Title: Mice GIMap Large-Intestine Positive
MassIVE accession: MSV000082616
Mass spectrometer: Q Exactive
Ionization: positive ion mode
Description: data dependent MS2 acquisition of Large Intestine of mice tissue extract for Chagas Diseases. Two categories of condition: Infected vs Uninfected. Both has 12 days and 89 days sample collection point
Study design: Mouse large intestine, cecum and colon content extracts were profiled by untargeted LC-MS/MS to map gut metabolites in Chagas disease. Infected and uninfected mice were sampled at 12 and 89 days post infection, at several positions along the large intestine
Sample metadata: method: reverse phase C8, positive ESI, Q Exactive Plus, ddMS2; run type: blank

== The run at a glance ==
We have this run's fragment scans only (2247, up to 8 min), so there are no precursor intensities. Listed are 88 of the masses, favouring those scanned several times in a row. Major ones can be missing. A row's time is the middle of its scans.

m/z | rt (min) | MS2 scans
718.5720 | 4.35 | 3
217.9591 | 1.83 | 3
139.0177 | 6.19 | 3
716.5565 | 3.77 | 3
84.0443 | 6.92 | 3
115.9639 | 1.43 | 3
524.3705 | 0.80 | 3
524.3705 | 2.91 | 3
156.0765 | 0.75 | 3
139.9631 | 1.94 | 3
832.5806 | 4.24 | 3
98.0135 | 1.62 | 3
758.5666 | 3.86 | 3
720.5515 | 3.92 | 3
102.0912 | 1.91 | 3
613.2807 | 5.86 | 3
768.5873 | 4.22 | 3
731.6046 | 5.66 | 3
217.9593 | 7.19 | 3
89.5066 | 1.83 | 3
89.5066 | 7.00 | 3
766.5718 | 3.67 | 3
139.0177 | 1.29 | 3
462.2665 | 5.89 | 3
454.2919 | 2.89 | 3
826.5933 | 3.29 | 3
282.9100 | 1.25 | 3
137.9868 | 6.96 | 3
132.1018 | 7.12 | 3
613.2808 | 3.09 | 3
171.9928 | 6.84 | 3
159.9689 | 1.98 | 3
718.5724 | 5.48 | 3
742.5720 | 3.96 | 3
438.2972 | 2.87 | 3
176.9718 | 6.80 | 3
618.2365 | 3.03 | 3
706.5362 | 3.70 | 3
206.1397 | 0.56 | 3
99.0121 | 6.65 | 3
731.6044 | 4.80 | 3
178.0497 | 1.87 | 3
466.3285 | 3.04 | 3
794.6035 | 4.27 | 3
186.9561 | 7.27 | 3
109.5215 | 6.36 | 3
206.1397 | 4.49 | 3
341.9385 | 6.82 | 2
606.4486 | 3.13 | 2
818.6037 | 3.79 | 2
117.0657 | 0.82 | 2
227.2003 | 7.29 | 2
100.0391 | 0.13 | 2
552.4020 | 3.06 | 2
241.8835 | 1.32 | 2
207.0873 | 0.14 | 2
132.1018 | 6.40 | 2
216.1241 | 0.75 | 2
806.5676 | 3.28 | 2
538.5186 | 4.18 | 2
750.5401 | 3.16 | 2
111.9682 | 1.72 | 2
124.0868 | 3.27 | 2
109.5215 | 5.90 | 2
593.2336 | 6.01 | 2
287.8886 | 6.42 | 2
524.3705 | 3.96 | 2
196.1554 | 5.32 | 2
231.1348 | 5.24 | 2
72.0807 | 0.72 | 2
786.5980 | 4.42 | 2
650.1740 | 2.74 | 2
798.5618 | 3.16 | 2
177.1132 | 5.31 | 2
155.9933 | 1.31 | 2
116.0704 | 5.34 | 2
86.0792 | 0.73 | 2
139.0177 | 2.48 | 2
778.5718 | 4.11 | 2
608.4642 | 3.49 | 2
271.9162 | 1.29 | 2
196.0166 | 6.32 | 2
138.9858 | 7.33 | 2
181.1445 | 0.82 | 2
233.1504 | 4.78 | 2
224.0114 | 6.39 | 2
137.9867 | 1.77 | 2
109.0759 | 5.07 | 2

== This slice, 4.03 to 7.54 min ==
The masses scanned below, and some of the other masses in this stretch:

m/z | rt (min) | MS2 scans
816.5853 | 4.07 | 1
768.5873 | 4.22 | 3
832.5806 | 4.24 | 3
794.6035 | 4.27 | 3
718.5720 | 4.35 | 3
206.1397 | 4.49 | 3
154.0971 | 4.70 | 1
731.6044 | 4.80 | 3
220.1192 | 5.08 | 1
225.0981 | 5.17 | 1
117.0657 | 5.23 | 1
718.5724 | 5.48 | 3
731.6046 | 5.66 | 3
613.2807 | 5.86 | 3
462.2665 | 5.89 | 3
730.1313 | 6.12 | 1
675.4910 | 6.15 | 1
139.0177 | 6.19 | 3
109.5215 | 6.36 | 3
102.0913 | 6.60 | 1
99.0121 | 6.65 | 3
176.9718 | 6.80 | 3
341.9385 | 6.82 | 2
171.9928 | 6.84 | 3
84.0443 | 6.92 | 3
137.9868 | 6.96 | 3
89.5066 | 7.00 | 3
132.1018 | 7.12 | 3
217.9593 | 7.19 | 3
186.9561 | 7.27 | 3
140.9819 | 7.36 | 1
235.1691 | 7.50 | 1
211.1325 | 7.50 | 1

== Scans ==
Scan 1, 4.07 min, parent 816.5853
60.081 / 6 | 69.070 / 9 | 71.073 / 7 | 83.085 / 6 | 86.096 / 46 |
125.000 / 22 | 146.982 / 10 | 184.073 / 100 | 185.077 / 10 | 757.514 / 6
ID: Tentative composition C46H84NNaO7P+. (p = 0.57). Class: Glycerophospholipids.
Assigned peaks: 60.081: C3H10N+; 69.070: C5H9+; 83.085: C6H11+; 86.096: C5H12N+; 146.982: C2H5NaO4P+; 757.514: C43H75NaO7P+ (C3H9N lost)

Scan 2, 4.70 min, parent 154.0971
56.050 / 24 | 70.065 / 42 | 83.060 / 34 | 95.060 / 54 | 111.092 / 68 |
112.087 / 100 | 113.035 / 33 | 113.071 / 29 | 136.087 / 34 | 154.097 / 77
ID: Composition C7H12N3O+; not identified further. (p = 1.00).
Assigned peaks: 56.050: C3H6N+ (C4H6N2O lost); 70.065: C4H8N+ (C3H4N2O lost); 83.060: C4H7N2+ (C3H5NO lost); 95.060: C5H7N2+ (C2H5NO lost); 111.092: C6H11N2+ (HNCO lost); 112.087: C5H10N3+ (C2H2O lost); 113.071: C5H9N2O+ (C2H3N lost); 136.087: C7H10N3+ (H2O lost); 154.097: C7H12N3O+ precursor

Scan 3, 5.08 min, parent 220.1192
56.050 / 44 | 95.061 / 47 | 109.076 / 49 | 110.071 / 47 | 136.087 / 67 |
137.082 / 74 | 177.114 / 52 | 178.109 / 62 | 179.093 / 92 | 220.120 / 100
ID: Tentative composition C10H14N5O+. (p = 0.88).
Assigned peaks: 56.050: C3H6N+; 95.061: C5H7N2+; 109.076: C6H9N2+; 110.071: C5H8N3+; 136.087: C7H10N3+ (C3H4N2O lost); 137.082: C6H9N4+ (C4H5NO lost); 178.109: C8H12N5+ (C2H2O lost); 179.093: C8H11N4O+ (C2H3N lost); 220.120: C10H14N5O+ precursor

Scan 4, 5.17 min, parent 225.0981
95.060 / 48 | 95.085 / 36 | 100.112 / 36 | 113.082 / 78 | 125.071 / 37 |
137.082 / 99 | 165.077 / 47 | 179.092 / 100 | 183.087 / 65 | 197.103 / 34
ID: Tentative composition C9H13N4O3+. (p = 0.69).
Assigned peaks: 95.060: C5H7N2+; 95.085: C7H11+; 113.082: C4H9N4+; 125.071: C6H9N2O+; 137.082: C6H9N4+ (C3H4O3 lost); 165.077: C7H9N4O+ (C2H4O2 lost); 179.092: C8H11N4O+ (CH2O2 lost); 183.087: C7H11N4O2+ (C2H2O lost); 197.103: C8H13N4O2+ (CO lost)

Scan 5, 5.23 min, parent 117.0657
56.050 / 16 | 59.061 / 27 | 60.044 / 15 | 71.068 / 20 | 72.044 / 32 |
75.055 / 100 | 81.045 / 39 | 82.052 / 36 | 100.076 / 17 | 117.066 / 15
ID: C4H9N2O2+; most likely C4H8N2O2 as [M+H]+. No structure assigned. A better scan would help confirm this. (p = 0.86).
Candidates for C4H8N2O2 [M+H]+, with the chance of each: CC(=O)NNC(C)=O: 0.12; N-Acetylglycinamide, CC(=O)NCC(N)=O: 0.03; none of these: 0.85
Assigned peaks: 56.050: C3H6N+ (CH3NO2 lost); 59.061: C2H7N2+ (C2H2O2 lost); 60.044: C2H6NO+ (C2H3NO lost); 72.044: C3H6NO+ (CH3NO lost); 75.055: C2H7N2O+ (C2H2O lost); 81.045: C4H5N2+ (2 H2O lost); 117.066: C4H9N2O2+ precursor

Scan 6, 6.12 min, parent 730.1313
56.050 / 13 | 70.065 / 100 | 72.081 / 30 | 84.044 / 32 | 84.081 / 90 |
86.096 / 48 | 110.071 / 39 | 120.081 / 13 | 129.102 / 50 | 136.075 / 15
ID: Fragments with one fitting formula: 136.075 C8H10NO+, 129.102 C6H13N2O+, 120.081 C8H10N+, 110.071 C5H8N3+, 86.096 C5H12N+, 84.081 C5H10N+, 84.044 C4H6NO+, 72.081 C4H10N+, 70.065 C4H8N+, 56.050 C3H6N+.

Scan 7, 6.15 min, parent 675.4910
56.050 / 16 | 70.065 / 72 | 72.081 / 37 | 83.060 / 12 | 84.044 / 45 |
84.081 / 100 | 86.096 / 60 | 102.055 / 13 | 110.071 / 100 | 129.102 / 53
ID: Fragments with one fitting formula: 129.102 C6H13N2O+, 110.071 C5H8N3+, 102.055 C4H8NO2+, 86.096 C5H12N+, 84.081 C5H10N+, 84.044 C4H6NO+, 83.060 C4H7N2+, 72.081 C4H10N+, 70.065 C4H8N+, 56.050 C3H6N+.

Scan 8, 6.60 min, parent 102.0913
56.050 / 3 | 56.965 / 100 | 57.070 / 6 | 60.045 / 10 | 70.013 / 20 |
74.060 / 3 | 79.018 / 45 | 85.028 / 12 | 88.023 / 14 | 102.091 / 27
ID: Tentative composition C5H12NO+. A better scan would help confirm this. Much of the strong signal is not assigned to this ion.

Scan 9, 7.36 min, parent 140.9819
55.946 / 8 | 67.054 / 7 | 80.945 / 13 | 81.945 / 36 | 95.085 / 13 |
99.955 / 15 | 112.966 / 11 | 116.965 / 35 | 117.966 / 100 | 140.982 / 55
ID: Reads as inorganic or metal-containing ion. (p = 0.80)

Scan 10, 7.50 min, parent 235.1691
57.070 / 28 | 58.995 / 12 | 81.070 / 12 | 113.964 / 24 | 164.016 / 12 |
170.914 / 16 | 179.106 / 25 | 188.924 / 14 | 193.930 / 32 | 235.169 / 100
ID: C15H23O2+; most likely C15H22O2 as [M+H]+. No structure assigned.

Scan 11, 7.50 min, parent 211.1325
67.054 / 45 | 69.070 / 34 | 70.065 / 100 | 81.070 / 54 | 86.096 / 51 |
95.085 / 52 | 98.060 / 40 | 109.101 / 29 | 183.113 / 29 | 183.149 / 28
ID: Fragments with one fitting formula: 109.101 C8H13+, 95.085 C7H11+, 86.096 C5H12N+, 81.070 C6H9+, 69.070 C5H9+, 67.054 C5H7+.

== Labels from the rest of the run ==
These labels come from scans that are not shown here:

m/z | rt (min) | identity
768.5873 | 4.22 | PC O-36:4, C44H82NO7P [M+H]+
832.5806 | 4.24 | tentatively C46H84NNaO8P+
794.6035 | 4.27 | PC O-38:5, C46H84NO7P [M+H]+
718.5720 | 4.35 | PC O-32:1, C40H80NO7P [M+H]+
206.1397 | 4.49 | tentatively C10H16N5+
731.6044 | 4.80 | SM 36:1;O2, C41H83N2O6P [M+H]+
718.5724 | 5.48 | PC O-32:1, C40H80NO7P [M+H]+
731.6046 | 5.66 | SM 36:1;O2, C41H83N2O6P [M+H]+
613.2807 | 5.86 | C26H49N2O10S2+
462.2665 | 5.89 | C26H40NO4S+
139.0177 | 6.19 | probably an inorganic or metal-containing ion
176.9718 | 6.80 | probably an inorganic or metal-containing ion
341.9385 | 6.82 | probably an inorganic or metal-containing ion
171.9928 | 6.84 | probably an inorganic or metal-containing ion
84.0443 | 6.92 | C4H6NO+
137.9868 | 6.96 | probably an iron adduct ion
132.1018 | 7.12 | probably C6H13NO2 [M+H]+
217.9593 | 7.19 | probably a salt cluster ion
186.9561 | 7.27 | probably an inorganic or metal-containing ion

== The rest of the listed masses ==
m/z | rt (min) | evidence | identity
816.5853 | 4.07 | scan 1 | tentatively C46H84NNaO7P+
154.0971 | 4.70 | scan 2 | C7H12N3O+
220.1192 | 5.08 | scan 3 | tentatively C10H14N5O+
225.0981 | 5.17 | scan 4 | tentatively C9H13N4O3+
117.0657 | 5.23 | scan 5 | probably C4H8N2O2 [M+H]+
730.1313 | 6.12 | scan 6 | unknown
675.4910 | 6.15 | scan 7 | unknown
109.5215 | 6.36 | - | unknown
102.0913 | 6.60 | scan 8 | tentatively C5H12NO+ (the spectrum may be mixed)
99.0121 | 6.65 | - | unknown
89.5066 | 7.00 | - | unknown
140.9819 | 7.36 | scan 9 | probably an inorganic or metal-containing ion
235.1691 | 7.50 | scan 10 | probably C15H22O2 [M+H]+
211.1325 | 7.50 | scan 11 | unknown